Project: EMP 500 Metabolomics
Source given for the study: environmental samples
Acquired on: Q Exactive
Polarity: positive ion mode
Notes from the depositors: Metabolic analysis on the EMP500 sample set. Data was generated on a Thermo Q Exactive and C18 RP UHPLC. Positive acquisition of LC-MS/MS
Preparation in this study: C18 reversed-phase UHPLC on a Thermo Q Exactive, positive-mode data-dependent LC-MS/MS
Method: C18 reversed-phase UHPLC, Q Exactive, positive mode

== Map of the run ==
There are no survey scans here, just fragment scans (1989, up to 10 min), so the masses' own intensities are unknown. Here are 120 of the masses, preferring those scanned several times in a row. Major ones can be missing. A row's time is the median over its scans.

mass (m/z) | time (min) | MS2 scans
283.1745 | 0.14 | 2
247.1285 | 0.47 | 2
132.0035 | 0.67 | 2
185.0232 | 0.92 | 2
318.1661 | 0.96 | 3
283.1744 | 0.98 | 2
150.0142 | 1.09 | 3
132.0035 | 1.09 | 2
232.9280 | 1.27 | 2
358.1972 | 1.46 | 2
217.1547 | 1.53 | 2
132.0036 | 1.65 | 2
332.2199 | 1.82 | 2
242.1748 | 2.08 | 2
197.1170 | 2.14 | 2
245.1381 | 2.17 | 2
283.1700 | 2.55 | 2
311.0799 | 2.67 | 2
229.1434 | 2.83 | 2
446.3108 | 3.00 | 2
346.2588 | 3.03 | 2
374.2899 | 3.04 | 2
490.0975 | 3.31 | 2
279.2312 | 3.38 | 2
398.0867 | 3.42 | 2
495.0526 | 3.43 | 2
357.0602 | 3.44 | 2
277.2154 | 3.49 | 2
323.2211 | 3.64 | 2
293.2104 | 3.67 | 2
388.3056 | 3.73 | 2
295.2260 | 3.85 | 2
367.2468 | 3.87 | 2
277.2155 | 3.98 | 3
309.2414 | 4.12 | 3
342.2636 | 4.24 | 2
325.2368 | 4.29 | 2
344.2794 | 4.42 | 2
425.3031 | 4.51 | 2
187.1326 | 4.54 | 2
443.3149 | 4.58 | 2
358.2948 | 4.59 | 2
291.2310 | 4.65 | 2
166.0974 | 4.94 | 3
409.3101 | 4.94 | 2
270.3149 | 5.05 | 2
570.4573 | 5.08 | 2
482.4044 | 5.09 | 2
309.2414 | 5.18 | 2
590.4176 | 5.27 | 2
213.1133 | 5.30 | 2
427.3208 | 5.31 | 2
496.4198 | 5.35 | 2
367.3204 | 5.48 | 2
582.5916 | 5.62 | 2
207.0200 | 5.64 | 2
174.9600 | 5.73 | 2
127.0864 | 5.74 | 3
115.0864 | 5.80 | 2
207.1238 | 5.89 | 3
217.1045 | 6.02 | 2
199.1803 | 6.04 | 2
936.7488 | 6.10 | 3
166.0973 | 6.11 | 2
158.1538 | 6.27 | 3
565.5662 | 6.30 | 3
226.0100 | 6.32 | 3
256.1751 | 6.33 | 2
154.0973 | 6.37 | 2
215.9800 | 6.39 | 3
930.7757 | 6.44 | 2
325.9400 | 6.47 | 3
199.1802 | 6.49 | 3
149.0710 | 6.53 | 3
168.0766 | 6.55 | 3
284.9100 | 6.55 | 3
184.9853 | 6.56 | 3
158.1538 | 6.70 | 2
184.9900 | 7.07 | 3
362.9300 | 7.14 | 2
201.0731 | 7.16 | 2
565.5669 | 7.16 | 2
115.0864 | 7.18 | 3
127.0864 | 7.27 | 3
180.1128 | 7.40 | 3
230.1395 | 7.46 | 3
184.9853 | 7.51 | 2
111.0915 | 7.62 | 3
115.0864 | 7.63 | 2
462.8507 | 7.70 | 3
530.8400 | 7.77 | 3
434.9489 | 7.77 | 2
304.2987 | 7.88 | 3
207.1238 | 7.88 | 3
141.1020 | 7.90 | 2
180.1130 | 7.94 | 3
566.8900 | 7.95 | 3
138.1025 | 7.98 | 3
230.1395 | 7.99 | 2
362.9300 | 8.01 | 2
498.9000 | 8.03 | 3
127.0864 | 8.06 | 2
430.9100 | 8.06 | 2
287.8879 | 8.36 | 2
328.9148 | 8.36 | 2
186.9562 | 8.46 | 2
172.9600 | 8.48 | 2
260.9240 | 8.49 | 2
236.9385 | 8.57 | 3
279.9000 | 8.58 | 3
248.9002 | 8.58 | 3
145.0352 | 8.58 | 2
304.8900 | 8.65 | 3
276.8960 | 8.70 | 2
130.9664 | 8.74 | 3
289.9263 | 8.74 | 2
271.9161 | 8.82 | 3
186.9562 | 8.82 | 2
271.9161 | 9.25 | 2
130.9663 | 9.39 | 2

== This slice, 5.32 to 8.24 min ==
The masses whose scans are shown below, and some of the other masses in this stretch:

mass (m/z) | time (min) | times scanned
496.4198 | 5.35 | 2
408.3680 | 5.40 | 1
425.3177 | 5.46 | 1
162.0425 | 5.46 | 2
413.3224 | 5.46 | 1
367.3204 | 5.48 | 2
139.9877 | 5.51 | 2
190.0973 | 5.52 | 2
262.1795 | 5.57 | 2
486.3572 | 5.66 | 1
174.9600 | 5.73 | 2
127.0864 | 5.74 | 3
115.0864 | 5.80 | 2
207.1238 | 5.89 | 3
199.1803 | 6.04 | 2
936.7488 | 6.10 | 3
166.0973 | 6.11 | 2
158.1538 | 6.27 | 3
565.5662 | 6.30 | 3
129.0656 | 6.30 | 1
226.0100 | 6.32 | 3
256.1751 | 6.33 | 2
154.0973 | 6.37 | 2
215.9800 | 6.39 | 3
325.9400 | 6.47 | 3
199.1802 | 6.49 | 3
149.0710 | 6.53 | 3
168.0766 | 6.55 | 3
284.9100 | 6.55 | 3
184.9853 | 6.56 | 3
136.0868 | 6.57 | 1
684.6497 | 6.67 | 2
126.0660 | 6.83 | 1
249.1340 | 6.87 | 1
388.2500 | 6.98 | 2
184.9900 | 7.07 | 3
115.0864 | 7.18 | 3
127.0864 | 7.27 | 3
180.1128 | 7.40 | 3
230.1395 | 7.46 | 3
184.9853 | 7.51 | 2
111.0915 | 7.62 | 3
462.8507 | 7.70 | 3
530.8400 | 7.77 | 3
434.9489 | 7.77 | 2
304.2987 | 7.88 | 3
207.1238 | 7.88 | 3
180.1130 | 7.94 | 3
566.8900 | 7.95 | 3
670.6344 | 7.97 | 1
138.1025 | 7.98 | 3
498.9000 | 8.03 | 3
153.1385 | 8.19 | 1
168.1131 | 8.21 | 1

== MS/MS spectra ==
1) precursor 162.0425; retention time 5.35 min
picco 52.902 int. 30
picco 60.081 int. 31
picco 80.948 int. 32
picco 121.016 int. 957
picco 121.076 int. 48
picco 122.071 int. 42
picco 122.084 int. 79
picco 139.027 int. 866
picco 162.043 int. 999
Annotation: Reads as calcium adduct ion (CaC2H10N4O2+). Estimated probability 0.67.

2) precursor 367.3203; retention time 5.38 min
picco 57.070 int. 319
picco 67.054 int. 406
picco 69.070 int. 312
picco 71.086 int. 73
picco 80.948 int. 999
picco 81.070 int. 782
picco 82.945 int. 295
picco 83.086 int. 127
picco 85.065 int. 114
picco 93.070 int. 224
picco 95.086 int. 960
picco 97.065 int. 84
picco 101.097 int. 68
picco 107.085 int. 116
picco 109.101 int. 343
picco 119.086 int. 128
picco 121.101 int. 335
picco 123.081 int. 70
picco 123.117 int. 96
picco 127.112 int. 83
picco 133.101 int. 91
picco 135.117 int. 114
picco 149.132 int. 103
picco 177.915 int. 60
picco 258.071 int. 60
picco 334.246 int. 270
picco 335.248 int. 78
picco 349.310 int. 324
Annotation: Tentative composition C23H43O3+. Estimated probability 0.61.
Peak assignments: 349.310: C23H41O2+ (loss of H2O) | 149.132: C11H17+ | 135.117: C10H15+ | 133.101: C10H13+ | 127.112: C8H15O+ | 123.117: C9H15+ | 123.081: C8H11O+ | 121.101: C9H13+ | 119.086: C9H11+ | 109.101: C8H13+ | 107.085: C8H11+ | 101.097: C6H13O+ | 97.065: C6H9O+ | 95.086: C7H11+ | 93.070: C7H9+ | 85.065: C5H9O+ | 83.086: C6H11+ | 81.070: C6H9+ | 71.086: C5H11+ | 69.070: C5H9+ | 67.054: C5H7+ | 57.070: C4H9+

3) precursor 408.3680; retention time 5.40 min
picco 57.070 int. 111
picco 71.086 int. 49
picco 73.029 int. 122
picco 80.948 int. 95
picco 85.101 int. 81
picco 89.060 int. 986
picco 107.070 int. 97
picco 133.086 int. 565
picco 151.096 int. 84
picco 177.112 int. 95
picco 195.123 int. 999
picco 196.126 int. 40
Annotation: [M+NH4]+ of C22H46O5; a weak lead is 2-[2-[2-(2-tetradecoxyethoxy)ethoxy]ethoxy]ethanol, CCCCCCCCCCCCCCOCCOCCOCCOCCO or something close to it. Estimated probability 0.63.
Peak assignments: 195.123: C8H19O5+ | 151.096: C6H15O4+ | 107.070: C4H11O3+ | 85.101: C6H13+ | 73.029: C3H5O2+ | 71.086: C5H11+ | 57.070: C4H9+

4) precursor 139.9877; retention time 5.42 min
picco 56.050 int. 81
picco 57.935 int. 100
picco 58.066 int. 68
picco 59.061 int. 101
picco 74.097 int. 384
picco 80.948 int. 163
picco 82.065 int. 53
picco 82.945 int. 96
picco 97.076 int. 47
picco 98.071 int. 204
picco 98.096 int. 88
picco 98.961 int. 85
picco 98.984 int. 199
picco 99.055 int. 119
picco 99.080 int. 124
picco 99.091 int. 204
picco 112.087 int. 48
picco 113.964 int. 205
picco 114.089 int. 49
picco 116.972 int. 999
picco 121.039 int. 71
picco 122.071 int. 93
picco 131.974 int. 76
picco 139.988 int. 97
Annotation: Reads as nickel adduct ion (NiC4H6N2+). Estimated probability 0.60.

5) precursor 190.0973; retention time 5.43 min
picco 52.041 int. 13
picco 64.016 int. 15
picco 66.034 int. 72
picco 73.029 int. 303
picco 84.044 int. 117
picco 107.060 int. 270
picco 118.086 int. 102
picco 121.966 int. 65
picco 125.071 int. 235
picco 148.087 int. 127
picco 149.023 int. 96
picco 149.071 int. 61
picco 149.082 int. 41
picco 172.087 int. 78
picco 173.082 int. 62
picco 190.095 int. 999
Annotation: Neutral losses: H2O to 172.087, C2H2O to 148.087. Low-mass fragments fit 107.060 C6H7N2+, 84.044 C4H6NO+, 66.034 C4H4N+. Commonly read as 84.044 (glutamate or glutamine fragment), though other structures fit.

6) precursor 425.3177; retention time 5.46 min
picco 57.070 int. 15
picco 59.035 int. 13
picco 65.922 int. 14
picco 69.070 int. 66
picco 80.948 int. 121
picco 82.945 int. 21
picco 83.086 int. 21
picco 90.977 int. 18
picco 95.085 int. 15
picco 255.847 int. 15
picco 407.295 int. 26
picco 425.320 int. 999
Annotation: Low-mass fragments fit 95.085 C7H11+, 83.086 C6H11+, 69.070 C5H9+, 57.070 C4H9+.

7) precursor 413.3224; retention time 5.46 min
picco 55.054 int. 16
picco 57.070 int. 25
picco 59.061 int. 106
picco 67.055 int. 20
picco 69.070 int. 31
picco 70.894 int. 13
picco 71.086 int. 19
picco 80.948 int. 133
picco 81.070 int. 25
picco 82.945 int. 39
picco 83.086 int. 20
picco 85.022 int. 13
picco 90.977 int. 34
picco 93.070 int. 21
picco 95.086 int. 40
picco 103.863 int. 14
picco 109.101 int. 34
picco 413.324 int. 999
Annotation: Comes out with scan 3, and together they fit one molecule, C22H46O5, as [M+NH4]+ there and [M+Na]+ here. The ion is then C22H46NaO5+.

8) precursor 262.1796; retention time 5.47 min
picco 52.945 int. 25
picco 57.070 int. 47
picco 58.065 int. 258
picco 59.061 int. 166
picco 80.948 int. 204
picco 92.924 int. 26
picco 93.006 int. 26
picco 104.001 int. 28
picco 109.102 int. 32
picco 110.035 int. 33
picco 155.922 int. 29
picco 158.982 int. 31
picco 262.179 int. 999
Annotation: Tentative composition C16H24NO2+. A better scan would help confirm this.

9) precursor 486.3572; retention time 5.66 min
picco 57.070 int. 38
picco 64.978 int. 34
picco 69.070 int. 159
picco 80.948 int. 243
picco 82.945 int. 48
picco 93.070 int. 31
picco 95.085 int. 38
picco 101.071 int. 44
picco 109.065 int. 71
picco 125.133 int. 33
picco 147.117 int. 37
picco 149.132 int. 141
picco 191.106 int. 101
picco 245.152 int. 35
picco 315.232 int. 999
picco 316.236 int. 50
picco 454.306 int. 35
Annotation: Composition C30H48NO4+; not identified further. Estimated probability 0.94.
Peak assignments: 315.232: C21H31O2+ | 191.106: C12H15O2+ | 149.132: C11H17+ | 109.065: C7H9O+ | 69.070: C5H9+

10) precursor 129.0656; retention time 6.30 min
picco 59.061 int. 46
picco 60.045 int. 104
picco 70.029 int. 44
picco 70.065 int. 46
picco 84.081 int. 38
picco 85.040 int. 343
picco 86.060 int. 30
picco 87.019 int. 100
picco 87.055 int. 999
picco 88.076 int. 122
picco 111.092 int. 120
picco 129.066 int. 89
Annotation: Composition C5H9N2O2+; not identified further. Estimated probability 1.00.
Peak assignments: 129.066: C5H9N2O2+ (precursor) | 87.055: C3H7N2O+ (loss of C2H2O) | 87.019: C2H3N2O2+ (loss of C3H6) | 85.040: C3H5N2O+ (loss of C2H4O) | 70.065: C4H8N+ (loss of CHNO2) | 70.029: C3H4NO+ (loss of C2H5NO) | 60.045: C2H6NO+ (loss of C3H3NO) | 59.061: C2H7N2+ (loss of C3H2O2)

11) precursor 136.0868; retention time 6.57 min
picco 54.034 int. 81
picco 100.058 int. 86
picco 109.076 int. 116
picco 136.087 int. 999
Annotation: Ion C7H10N3+, likely [M+H]+ of C7H9N3; structure open. Estimated probability 0.90.
Peak assignments: 136.087: C7H10N3+ (precursor) | 109.076: C6H9N2+ (loss of HCN) | 54.034: C3H4N+ (loss of C4H6N2)
Ranked candidates for C7H9N3 [M+H]+: 6,7-dihydro-5H-cyclopenta[d]pyrimidin-4-amine, Nc1ncnc2c1CCC2, p=8% | piperidine-2,6-dicarbonitrile, N#CC1CCCC(C#N)N1, p=5% | other, p=87%

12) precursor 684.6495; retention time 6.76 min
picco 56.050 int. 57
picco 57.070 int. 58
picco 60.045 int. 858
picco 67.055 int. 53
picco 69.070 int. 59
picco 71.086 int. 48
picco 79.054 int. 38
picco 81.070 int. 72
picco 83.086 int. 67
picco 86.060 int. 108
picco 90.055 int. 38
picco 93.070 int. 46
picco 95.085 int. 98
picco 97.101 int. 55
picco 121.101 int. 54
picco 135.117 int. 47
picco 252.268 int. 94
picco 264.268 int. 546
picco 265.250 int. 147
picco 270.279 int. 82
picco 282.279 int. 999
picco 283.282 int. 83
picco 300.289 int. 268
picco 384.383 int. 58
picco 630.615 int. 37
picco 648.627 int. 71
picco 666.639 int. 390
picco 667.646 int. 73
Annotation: Composition C42H86NO5+; not identified further. Estimated probability 1.00.
Peak assignments: 666.639: C42H84NO4+ (loss of H2O) | 648.627: C42H82NO3+ (loss of 2 H2O) | 384.383: C24H50NO2+ | 300.289: C18H38NO2+ | 282.279: C18H36NO+ | 270.279: C17H36NO+ | 264.268: C18H34N+ | 252.268: C17H34N+ | 135.117: C10H15+ | 121.101: C9H13+ | 97.101: C7H13+ | 95.085: C7H11+ | 93.070: C7H9+ | 86.060: C4H8NO+ | 83.086: C6H11+ | 81.070: C6H9+ | 71.086: C5H11+ | 69.070: C5H9+ | 67.055: C5H7+ | 60.045: C2H6NO+ | 57.070: C4H9+ | 56.050: C3H6N+

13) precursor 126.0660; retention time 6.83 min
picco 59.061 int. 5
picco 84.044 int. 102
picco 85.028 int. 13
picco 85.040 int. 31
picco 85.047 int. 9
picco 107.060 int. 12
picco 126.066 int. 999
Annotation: Composition C5H8N3O+; not identified further. Estimated probability 1.00.
Peak assignments: 126.066: C5H8N3O+ (precursor) | 85.040: C3H5N2O+ (loss of C2H3N) | 84.044: C4H6NO+ (loss of CH2N2) | 59.061: C2H7N2+ (loss of C3HNO)

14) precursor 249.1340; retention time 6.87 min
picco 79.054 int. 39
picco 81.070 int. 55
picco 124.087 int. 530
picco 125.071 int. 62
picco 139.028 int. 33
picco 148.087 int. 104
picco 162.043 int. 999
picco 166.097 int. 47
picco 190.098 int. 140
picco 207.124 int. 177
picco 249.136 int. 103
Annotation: Composition C12H17N4O2+; not identified further. This ion alone may not settle the call. Estimated probability 0.91.
Peak assignments: 249.136: C12H17N4O2+ (precursor) | 207.124: C10H15N4O+ (loss of C2H2O) | 190.098: C10H12N3O+ (loss of C2H5NO) | 166.097: C8H12N3O+ (loss of C4H5NO) | 162.043: C8H6N2O2+• | 148.087: C8H10N3+ | 125.071: C6H9N2O+ | 124.087: C6H10N3+ | 81.070: C6H9+

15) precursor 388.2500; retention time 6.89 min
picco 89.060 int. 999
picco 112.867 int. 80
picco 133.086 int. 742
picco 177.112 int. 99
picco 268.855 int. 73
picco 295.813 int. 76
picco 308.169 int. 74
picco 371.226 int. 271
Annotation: The ion is best explained as C20H38NO4S+.
Peak assignments: 371.226: C20H35O4S+ (loss of NH3) | 308.169: C17H26NO2S+

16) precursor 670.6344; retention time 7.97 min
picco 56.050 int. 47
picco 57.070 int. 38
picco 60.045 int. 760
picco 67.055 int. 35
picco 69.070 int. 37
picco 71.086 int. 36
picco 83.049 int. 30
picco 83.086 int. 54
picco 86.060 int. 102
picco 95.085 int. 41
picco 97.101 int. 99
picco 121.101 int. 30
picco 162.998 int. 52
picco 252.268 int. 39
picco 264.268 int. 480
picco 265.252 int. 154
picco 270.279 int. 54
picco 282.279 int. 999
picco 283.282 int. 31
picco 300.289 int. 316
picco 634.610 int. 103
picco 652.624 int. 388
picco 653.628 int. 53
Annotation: Ion C41H84NO5+, likely [M+H]+ of C41H83NO5; structure open. Estimated probability 0.93. Likely class: Sphingolipids.
Peak assignments: 652.624: C41H82NO4+ (loss of H2O) | 634.610: C41H80NO3+ (loss of 2 H2O) | 300.289: C18H38NO2+ | 282.279: C18H36NO+ | 270.279: C17H36NO+ | 265.252: C18H33O+ | 264.268: C18H34N+ | 97.101: C7H13+ | 95.085: C7H11+ | 86.060: C4H8NO+ | 83.086: C6H11+ | 60.045: C2H6NO+ | 56.050: C3H6N+

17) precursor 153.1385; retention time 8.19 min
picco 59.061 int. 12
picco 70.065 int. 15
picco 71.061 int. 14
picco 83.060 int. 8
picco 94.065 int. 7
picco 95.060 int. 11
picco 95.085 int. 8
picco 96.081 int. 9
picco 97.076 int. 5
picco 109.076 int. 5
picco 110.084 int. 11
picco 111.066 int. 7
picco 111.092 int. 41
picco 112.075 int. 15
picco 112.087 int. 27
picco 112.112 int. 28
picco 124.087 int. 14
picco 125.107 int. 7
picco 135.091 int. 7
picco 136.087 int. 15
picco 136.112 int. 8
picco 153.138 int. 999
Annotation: Composition C9H17N2+; not identified further. Estimated probability 0.96.
Peak assignments: 153.138: C9H17N2+ (precursor) | 136.112: C9H14N+ (loss of NH3) | 125.107: C7H13N2+ (loss of C2H4) | 112.112: C7H14N+ (loss of C2H3N) | 111.092: C6H11N2+ (loss of C3H6) | 109.076: C6H9N2+ (loss of C3H8) | 97.076: C5H9N2+ (loss of C4H8) | 96.081: C6H10N+ (loss of C3H7N) | 95.085: C7H11+ (loss of C2H6N2) | 95.060: C5H7N2+ (loss of C4H10) | 94.065: C6H8N+ (loss of C3H9N) | 83.060: C4H7N2+ (loss of C5H10) | 71.061: C3H7N2+ (loss of C6H10) | 70.065: C4H8N+ (loss of C5H9N) | 59.061: C2H7N2+ (loss of C7H10)

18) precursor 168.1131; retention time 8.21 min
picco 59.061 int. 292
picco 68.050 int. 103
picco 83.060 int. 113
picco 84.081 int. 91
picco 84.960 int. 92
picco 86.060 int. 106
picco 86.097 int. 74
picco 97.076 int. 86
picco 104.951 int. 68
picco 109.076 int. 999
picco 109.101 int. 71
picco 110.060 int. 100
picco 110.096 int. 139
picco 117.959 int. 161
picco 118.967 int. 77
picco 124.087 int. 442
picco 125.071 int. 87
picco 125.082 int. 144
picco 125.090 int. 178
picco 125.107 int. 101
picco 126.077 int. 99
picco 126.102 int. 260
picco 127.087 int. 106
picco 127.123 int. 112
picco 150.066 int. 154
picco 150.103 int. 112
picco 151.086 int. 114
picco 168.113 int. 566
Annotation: Ion C8H14N3O+, likely [M+H]+ of C8H13N3O; structure open. Estimated probability 0.84.
Peak assignments: 168.113: C8H14N3O+ (precursor) | 151.086: C8H11N2O+ (loss of NH3) | 150.103: C8H12N3+ (loss of H2O) | 127.087: C6H11N2O+ (loss of C2H3N) | 126.102: C6H12N3+ (loss of C2H2O) | 125.107: C7H13N2+ (loss of HNCO) | 125.071: C6H9N2O+ (loss of C2H5N) | 124.087: C6H10N3+ (loss of C2H4O) | 110.096: C7H12N+ (loss of CH2N2O) | 110.060: C6H8NO+ (loss of C2H6N2) | 109.076: C6H9N2+ (loss of C2H5NO) | 97.076: C5H9N2+ (loss of C3H5NO) | 86.097: C5H12N+ (loss of C3H2N2O) | 86.060: C4H8NO+ (loss of C4H6N2) | 84.081: C5H10N+ (loss of C3H4N2O) | 83.060: C4H7N2+ (loss of C4H7NO) | 68.050: C4H6N+ | 59.061: C2H7N2+

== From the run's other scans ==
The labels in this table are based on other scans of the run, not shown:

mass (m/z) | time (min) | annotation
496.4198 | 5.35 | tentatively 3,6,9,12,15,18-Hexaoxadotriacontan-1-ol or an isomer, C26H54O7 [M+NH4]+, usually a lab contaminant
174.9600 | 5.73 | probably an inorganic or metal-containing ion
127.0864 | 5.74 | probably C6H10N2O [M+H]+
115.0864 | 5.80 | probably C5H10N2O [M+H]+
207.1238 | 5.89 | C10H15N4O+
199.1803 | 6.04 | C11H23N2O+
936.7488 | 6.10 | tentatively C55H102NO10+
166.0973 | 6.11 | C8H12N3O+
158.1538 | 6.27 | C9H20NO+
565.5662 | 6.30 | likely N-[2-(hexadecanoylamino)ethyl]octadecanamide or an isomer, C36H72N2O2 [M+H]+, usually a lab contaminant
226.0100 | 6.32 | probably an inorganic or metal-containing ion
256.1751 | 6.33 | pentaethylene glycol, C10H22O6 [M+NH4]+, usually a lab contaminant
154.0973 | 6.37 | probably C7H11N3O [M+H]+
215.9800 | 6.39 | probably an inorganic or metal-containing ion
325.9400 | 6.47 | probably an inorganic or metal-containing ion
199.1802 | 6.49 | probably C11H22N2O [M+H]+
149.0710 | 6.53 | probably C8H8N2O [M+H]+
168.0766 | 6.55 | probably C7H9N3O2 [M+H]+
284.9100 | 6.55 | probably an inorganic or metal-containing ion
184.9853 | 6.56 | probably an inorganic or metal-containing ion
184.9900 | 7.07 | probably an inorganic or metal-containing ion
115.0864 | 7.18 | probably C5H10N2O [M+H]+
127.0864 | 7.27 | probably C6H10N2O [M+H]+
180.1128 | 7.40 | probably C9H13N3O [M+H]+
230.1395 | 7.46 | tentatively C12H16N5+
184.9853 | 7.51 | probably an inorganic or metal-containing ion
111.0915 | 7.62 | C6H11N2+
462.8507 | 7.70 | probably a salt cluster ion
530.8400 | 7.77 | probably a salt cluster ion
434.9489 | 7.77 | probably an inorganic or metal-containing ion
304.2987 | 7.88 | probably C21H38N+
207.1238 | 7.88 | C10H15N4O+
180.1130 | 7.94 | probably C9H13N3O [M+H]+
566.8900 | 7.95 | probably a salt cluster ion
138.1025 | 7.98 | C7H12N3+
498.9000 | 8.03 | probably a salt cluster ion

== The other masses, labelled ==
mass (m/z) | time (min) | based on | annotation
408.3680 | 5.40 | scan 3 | tentatively 2-[2-[2-(2-tetradecoxyethoxy)ethoxy]ethoxy]ethanol or an isomer, C22H46O5 [M+NH4]+, usually a lab contaminant
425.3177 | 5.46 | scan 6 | no label
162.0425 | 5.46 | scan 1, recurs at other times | probably a calcium adduct ion (perhaps background, or a peak's tail)
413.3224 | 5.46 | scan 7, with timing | probably [M+Na]+ of the molecule that gives 408.3680 (C22H46O5), usually a lab contaminant
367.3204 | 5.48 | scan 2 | tentatively C23H43O3+
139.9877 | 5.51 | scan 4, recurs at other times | probably a nickel adduct ion (perhaps background, or a peak's tail)
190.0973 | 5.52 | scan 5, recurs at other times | no label (perhaps background, or a peak's tail)
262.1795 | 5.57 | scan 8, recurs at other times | tentatively C16H24NO2+ (perhaps background, or a peak's tail)
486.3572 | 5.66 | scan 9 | C30H48NO4+
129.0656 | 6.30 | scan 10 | C5H9N2O2+
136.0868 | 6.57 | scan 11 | probably C7H9N3 [M+H]+
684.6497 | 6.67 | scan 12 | C42H86NO5+
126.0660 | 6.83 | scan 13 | C5H8N3O+
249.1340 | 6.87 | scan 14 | probably C12H17N4O2+
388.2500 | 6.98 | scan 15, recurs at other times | C20H38NO4S+ (perhaps background, or a peak's tail)
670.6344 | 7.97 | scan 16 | probably C41H83NO5 [M+H]+
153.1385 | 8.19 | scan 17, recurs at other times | C9H17N2+ (perhaps background, or a peak's tail)
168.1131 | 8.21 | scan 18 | probably C8H13N3O [M+H]+

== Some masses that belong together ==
- At 5.40 min, 2 masses probably come from one molecule, tentatively 2-[2-[2-(2-tetradecoxyethoxy)ethoxy]ethoxy]ethanol or an isomer (C22H46O5), usually a lab contaminant: 408.3680 [M+NH4]+ and 413.3224 [M+Na]+.